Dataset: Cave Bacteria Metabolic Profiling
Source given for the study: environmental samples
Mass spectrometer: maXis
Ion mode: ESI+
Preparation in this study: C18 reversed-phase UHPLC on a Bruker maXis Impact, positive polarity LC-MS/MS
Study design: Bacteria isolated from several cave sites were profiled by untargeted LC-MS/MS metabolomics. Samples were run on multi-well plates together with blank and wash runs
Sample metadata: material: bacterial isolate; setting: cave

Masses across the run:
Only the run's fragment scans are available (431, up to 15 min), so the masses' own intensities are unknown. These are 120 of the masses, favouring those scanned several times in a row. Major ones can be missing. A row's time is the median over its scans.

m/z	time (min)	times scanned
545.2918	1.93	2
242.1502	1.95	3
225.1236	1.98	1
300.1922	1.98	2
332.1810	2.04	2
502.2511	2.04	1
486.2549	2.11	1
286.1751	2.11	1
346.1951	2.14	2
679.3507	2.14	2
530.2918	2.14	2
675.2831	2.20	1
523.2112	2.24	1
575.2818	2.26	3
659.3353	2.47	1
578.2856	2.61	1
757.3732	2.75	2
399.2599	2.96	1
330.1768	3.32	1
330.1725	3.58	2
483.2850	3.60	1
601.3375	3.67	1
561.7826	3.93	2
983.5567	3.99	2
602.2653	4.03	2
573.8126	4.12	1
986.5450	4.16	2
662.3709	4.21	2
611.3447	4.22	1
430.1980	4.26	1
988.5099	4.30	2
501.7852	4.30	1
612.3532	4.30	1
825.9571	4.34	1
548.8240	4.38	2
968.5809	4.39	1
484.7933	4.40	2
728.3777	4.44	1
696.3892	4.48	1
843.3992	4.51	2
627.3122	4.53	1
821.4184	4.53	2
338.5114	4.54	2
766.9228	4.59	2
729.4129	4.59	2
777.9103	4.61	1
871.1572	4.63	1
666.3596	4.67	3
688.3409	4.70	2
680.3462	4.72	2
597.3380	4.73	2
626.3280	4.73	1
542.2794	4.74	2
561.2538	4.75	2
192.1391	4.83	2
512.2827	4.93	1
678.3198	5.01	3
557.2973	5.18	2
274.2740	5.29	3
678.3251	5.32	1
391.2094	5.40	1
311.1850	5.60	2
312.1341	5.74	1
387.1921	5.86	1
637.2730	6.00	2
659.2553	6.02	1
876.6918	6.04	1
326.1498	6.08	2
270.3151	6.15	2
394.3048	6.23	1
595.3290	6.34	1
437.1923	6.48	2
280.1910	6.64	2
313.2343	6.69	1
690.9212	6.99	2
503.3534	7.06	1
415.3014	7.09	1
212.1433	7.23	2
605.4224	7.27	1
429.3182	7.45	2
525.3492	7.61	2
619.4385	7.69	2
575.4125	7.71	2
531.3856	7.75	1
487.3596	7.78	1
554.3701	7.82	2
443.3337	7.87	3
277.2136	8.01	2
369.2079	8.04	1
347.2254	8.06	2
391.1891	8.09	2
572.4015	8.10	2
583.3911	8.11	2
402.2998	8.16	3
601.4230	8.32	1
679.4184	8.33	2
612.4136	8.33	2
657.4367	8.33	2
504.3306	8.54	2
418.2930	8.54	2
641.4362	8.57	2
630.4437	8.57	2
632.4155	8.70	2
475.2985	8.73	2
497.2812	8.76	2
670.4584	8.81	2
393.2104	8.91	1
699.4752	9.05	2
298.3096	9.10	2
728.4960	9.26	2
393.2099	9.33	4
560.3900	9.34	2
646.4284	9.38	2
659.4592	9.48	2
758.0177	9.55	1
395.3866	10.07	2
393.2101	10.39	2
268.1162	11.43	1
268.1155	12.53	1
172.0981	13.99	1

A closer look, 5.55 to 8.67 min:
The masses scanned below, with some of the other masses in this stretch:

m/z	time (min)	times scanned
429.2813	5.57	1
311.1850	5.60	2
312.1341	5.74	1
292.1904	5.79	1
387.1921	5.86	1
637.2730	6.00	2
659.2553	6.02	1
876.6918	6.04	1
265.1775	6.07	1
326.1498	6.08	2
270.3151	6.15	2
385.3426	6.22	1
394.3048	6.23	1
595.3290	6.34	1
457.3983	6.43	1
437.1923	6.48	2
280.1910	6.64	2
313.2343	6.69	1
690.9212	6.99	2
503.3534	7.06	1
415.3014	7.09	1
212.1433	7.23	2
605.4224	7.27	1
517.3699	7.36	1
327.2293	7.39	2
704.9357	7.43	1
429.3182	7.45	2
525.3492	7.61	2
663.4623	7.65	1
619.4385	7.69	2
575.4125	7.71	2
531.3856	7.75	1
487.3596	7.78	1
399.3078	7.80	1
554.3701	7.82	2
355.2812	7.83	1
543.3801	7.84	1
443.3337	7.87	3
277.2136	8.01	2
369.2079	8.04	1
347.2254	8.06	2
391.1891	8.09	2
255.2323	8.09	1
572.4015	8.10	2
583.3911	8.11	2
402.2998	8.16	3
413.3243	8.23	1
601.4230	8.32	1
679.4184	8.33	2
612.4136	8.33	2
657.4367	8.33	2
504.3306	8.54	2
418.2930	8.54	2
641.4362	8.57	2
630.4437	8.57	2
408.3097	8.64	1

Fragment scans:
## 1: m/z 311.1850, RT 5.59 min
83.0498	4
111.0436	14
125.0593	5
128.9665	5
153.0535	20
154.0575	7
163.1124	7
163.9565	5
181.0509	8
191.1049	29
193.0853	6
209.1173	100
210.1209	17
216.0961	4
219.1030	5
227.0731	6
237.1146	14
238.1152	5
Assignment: C17H27O5+; most likely C17H26O5 as [M+H]+. No structure assigned.
Assigned peaks: 237.1146 C13H17O4+ (loss of C4H10O); 209.1173 C12H17O3+; 193.0853 C11H13O3+; 191.1049 C12H15O2+; 181.0509 C9H9O4+; 163.1124 C11H15O+; 153.0535 C8H9O3+; 125.0593 C7H9O2+; 111.0436 C6H7O2+; 83.0498 C5H7O+

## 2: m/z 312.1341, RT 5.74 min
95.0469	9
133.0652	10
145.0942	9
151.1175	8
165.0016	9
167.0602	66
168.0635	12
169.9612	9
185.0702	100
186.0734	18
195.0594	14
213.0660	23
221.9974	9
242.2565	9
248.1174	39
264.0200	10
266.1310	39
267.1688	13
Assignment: C17H18N3O3+; most likely C17H17N3O3 as [M+H]+. No structure assigned.
Assigned peaks: 266.1310 C16H16N3O+ (loss of CH2O2); 248.1174 C16H14N3+ (loss of CH2O2 + H2O); 213.0660 C12H9N2O2+ (loss of C5H9NO); 185.0702 C11H9N2O+; 167.0602 C11H7N2+; 133.0652 C9H9O+

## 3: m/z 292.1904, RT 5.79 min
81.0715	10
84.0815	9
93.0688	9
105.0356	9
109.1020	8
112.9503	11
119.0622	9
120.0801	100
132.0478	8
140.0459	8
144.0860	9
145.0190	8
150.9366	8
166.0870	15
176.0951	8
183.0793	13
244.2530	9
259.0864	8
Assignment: Likely Phe-C8:0, CCCCCCCC(=O)NC(Cc1ccccc1)C(=O)O or a close isomer (C17H25NO3, [M+H]+).
Assigned peaks: 166.0870 C9H12NO2+; 120.0801 C8H10N+; 109.1020 C8H13+; 93.0688 C7H9+; 84.0815 C5H10N+; 81.0715 C6H9+
Structure candidates for C17H25NO3 [M+H]+, most likely first: 43% Phe-C8:0, CCCCCCCC(=O)NC(Cc1ccccc1)C(=O)O; 4% 2-(5,5-dimethylhexanoylamino)-3-phenylpropanoic acid, CC(C)(C)CCCC(=O)NC(Cc1ccccc1)C(=O)O; 53% other

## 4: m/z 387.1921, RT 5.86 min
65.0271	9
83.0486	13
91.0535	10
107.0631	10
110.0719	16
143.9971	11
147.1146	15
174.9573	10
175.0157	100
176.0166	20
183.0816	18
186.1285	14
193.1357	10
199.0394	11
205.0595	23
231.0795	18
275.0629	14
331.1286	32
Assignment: Ion formula probably C21H27N2O5+. A better scan would help confirm this.
Assigned peaks: 331.1286 C17H19N2O5+ (loss of C4H8); 205.0595 C10H9N2O3+; 199.0394 C12H7O3+; 193.1357 C11H17N2O+; 186.1285 C13H16N+; 183.0816 C13H11O+; 147.1146 C6H15N2O2+; 91.0535 C7H7+; 83.0486 C5H7O+

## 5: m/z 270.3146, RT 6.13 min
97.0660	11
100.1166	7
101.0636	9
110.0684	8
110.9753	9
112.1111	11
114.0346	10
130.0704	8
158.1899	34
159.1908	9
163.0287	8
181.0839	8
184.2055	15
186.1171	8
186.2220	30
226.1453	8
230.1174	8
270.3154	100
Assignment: Ion formula probably C18H40N+.

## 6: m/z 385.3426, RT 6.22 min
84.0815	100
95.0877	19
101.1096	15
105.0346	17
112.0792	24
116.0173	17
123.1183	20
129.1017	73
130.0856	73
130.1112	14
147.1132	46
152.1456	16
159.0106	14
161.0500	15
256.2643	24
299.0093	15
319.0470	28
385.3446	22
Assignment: Tentatively Lys-C16:0, CCCCCCCCCCCCCCCC(=O)NC(CCCCN)C(=O)O or a related isomer (C22H44N2O3, [M+H]+).

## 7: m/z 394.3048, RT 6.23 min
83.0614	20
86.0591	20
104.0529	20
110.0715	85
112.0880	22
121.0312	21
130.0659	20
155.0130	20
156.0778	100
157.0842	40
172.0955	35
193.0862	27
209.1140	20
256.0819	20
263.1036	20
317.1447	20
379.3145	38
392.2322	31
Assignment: Tentatively C16:0 N-Acyl Histidine, CCCCCCCCCCCCCCCC(=O)NC(Cc1cnc[nH]1)C(=O)O or a related isomer (C22H39N3O3, [M+H]+). A better scan would help confirm this.
Assigned peaks: 193.0862 C11H13O3+; 172.0955 C8H14NO3+; 156.0778 C6H10N3O2+; 130.0659 C9H8N+; 112.0880 C5H10N3+; 110.0715 C5H8N3+; 86.0591 C4H8NO+; 83.0614 C4H7N2+
Structure candidates for C22H39N3O3 [M+H]+, most likely first: 11% C16:0 N-Acyl Histidine, CCCCCCCCCCCCCCCC(=O)NC(Cc1cnc[nH]1)C(=O)O; 3% CCCCCCCCCCCCCC(=O)NC(Cc1cnc[nH]1)C(=O)OCC; 86% other

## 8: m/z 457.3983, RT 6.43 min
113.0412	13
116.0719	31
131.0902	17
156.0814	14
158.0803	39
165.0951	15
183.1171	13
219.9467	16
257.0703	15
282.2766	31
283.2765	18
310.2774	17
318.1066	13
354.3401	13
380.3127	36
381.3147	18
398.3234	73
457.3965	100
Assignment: Mass differences fit C3H9N to 398.3234. Fragments with one fitting formula: 116.0719 C5H10NO2+. Candidate ion formulas, none certain: C26H53N2O4+, score 0.16. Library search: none.

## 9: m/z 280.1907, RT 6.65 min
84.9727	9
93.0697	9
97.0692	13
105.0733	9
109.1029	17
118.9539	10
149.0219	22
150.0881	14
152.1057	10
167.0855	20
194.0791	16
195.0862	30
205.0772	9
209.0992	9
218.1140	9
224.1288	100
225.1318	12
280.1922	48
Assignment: C16H26NO3+; most likely C16H25NO3 as [M+H]+. No structure assigned.
Assigned peaks: 280.1922 C16H26NO3+ precursor; 224.1288 C12H18NO3+ (loss of C4H8); 194.0791 C10H12NO3+ (loss of C6H14); 167.0855 C13H11+; 152.1057 C9H14NO+; 149.0219 C8H5O3+; 109.1029 C8H13+; 93.0697 C7H9+

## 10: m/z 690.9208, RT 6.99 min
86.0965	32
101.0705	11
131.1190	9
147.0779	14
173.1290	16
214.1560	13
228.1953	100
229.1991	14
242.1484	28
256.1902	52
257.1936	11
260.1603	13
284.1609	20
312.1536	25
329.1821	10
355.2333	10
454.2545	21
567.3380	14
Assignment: Fragments with one fitting formula: 101.0705 C4H9N2O+, 86.0965 C5H12N+. Formula: undetermined. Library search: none.

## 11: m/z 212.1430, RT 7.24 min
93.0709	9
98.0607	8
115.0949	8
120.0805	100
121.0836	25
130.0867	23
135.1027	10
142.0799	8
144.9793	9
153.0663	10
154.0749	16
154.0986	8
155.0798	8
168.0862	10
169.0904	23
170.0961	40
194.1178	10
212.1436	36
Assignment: C15H18N+; most likely C15H17N as [M+H]+. No structure assigned.
Assigned peaks: 212.1436 C15H18N+ precursor; 170.0961 C12H12N+ (loss of C3H6); 120.0805 C8H10N+ (loss of C7H8); 93.0709 C7H9+

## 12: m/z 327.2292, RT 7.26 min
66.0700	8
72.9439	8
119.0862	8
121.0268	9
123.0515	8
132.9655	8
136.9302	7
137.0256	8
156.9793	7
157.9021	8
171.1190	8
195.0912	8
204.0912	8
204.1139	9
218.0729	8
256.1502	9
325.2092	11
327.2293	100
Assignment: Ion formula probably C22H31O2+. A better scan would help confirm this.

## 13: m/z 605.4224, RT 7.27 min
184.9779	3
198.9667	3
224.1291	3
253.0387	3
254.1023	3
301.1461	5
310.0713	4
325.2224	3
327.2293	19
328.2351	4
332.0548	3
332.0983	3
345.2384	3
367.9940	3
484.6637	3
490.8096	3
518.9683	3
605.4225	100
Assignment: Ion formula probably C30H62NaO10+. This ion alone may not settle the call.

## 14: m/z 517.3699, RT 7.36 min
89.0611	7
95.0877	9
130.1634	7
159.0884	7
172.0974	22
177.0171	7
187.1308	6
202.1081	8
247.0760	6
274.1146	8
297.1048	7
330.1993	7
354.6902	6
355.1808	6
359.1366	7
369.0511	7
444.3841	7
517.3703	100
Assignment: Ion formula probably C26H54NaO8+. This ion alone may not settle the call.

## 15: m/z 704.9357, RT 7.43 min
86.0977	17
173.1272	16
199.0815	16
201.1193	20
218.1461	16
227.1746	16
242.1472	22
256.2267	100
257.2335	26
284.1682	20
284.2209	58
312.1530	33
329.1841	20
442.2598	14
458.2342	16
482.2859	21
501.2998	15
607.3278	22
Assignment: Fragments with one fitting formula: 86.0977 C5H12N+. Formula: undetermined. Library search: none.

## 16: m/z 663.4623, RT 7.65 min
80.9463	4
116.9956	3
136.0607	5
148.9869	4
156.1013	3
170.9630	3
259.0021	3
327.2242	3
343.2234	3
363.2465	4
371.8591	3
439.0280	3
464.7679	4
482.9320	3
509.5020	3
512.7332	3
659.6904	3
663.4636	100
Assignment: Ion formula probably C33H68NaO11+. This ion alone may not settle the call.

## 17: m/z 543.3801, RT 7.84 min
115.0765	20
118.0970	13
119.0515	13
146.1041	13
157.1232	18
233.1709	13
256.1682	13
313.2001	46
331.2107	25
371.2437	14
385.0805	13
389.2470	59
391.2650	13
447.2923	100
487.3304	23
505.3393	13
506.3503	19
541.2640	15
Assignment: Fragments with one fitting formula: 118.0970 C4H12N3O+. Formula: undetermined. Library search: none.

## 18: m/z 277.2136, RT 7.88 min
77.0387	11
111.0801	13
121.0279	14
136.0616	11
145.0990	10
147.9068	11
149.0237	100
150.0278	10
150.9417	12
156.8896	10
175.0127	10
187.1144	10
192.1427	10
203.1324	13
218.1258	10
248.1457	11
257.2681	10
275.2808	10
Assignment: Ion formula probably C18H29O2+. A better scan would help confirm this. Some main peaks are unassigned, so the spectrum may be mixed.

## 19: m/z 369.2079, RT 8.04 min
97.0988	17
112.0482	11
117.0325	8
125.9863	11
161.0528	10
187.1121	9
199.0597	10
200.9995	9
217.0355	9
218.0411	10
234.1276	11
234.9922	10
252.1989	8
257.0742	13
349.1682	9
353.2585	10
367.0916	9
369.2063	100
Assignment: Ion formula probably C18H34NaO4S+. This ion alone may not settle the call.

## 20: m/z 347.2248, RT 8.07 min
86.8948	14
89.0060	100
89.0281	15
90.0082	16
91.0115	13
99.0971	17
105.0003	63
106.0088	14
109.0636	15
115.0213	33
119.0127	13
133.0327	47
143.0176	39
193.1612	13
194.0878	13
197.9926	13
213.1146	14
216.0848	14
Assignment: Ion formula probably C18H35O4S+.
Assigned peaks: 213.1146 C11H17O4+; 143.0176 C6H7O2S+; 133.0327 C5H9O2S+; 115.0213 C5H7OS+; 109.0636 C7H9O+; 105.0003 C3H5O2S+; 89.0060 C3H5OS+
Structure candidates for C18H34O4S [M+H]+, most likely first: 10% 3-(3-dodecoxy-3-oxopropyl)sulfanylpropanoic acid, CCCCCCCCCCCCOC(=O)CCSCCC(=O)O; 3% 3-[3-(10-methylundecoxy)-3-oxopropyl]sulfanylpropanoic acid, CC(C)CCCCCCCCCOC(=O)CCSCCC(=O)O; 87% other

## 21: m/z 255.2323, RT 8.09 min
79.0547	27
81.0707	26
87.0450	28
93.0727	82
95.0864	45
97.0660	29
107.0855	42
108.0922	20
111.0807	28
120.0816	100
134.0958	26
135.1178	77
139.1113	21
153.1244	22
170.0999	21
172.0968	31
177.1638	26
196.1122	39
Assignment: Fragments with one fitting formula: 95.0864 C7H11+, 87.0450 C4H7O2+, 81.0707 C6H9+. Formula: undetermined. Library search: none.

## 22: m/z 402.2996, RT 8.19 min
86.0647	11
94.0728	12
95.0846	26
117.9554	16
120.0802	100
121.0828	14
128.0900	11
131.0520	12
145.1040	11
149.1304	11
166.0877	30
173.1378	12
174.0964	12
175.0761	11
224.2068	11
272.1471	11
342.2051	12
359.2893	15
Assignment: C25H40NO3+; most likely C25H39NO3 as [M+H]+. No structure assigned. Some main peaks are unassigned, so the spectrum may be mixed.

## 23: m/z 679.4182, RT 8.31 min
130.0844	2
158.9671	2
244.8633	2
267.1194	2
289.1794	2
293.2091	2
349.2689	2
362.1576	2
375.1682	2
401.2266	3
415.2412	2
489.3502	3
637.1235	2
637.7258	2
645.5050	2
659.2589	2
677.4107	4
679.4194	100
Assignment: The ion is C39H60NaO8+. This ion alone may not settle the call.

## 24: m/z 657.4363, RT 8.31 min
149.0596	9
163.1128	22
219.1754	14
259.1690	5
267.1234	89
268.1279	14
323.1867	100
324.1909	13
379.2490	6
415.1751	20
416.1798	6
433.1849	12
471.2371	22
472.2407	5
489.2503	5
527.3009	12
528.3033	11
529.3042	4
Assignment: Tentatively CC(C)(C)c1cc(CCC(=O)OCC(CO)(CO)COC(=O)CCc2cc(C(C)(C)C)c(O)c(C(C)(C)C)c2)cc(C(C)(C)C)c1O (C39H60O8, [M+H]+). Class: Benzene and substituted derivatives.
Assigned peaks: 527.3009 C31H43O7+; 489.2503 C27H37O8+; 471.2371 C27H35O7+; 433.1849 C23H29O8+; 415.1751 C23H27O7+; 379.2490 C22H35O5+; 323.1867 C18H27O5+; 267.1234 C14H19O5+; 259.1690 C17H23O2+; 219.1754 C15H23O+; 163.1128 C11H15O+; 149.0596 C9H9O2+
Structure candidates for C39H60O8 [M+H]+, most likely first: 64% CC(C)(C)c1cc(CCC(=O)OCC(CO)(CO)COC(=O)CCc2cc(C(C)(C)C)c(O)c(C(C)(C)C)c2)cc(C(C)(C)C)c1O; 7% CC(C)(C)c1cc(CCC(=O)OCC(C)(COC(=O)CCc2cc(C(C)(C)C)c(O)c(C(C)(C)C)c2)C(O)O)cc(C(C)(C)C)c1O; 29% other

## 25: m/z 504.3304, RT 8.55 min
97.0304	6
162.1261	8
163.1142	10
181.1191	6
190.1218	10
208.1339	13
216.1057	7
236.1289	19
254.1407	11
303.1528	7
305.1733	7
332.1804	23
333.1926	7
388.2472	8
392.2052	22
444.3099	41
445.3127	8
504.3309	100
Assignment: Ion formula probably C27H47NNaO6+.
Assigned peaks: 504.3309 C27H47NNaO6+ precursor; 444.3099 C25H43NNaO4+ (loss of C2H4O2); 392.2052 C19H31NNaO6+; 388.2472 C21H35NNaO4+; 332.1804 C17H27NNaO4+; 254.1407 C13H20NO4+; 236.1289 C13H18NO3+; 208.1339 C12H18NO2+; 181.1191 C9H18NaO2+; 97.0304 C5H5O2+

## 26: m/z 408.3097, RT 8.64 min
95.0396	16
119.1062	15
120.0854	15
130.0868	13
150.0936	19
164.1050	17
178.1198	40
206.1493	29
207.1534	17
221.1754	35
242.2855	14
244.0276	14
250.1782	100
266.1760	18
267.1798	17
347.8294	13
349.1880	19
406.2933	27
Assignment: Ion formula probably C24H42NO4+.

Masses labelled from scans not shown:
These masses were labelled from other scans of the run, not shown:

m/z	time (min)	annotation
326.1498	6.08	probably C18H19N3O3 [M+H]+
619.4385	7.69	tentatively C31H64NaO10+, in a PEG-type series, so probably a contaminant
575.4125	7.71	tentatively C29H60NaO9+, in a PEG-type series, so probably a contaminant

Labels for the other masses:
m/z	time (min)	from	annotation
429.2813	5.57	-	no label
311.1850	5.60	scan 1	probably C17H26O5 [M+H]+
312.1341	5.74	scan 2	probably C17H17N3O3 [M+H]+
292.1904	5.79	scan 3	likely Phe-C8:0 or an isomer, C17H25NO3 [M+H]+
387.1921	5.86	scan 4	tentatively C21H27N2O5+
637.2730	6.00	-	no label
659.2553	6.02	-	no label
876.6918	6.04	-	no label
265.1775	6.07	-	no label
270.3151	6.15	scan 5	tentatively C18H40N+
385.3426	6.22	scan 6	tentatively Lys-C16:0 or an isomer, C22H44N2O3 [M+H]+
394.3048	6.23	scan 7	tentatively C16:0 N-Acyl Histidine or an isomer, C22H39N3O3 [M+H]+
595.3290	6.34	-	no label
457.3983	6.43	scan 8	no label
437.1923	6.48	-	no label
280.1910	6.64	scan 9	probably C16H25NO3 [M+H]+
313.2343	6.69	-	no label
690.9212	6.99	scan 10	no label
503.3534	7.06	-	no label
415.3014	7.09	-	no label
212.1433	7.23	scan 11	probably C15H17N [M+H]+
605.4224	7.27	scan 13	tentatively C30H62NaO10+
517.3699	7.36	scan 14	tentatively C26H54NaO8+
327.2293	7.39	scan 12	tentatively C22H31O2+
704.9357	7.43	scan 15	no label
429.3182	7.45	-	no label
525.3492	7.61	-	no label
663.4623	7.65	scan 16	tentatively C33H68NaO11+, in a PEG-type series, so probably a contaminant
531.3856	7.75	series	probably an ethoxylated polymer, in a series with steps of C2H4O
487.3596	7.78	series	probably an ethoxylated polymer, in a series with steps of C2H4O
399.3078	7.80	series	probably an ethoxylated polymer, in a series with steps of C2H4O
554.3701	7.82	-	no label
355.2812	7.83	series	probably an ethoxylated polymer, in a series with steps of C2H4O
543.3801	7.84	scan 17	no label
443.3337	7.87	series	probably an ethoxylated polymer, in a series with steps of C2H4O
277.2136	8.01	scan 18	tentatively C18H29O2+ (the spectrum may be mixed)
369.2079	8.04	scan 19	tentatively C18H34NaO4S+
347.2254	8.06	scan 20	tentatively C18H35O4S+
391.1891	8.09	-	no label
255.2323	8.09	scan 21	no label
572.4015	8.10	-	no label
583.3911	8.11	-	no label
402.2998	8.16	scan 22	probably C25H39NO3 [M+H]+ (the spectrum may be mixed)
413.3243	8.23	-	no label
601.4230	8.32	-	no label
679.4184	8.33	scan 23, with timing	probably [M+Na]+ of the molecule that gives 657.4367 (C39H60O8), usually a lab contaminant
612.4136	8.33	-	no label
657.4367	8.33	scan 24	tentatively CC(C)(C)c1cc(CCC(=O)OCC(CO)(CO)COC(=O)CCc2cc(C(C)(C)C)c(O)c(C(C)(C)C)c2)cc(C(C)(C)C)c1O, C39H60O8 [M+H]+, usually a lab contaminant
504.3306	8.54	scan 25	tentatively C27H47NNaO6+
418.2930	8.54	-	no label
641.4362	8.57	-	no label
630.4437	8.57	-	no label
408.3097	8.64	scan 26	tentatively C24H42NO4+

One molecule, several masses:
- At 8.33 min, 2 masses probably come from one molecule, tentatively CC(C)(C)c1cc(CCC(=O)OCC(CO)(CO)COC(=O)CCc2cc(C(C)(C)C)c(O)c(C(C)(C)C)c2)cc(C(C)(C)C)c1O (C39H60O8), usually a lab contaminant: 657.4367 [M+H]+ and 679.4184 [M+Na]+.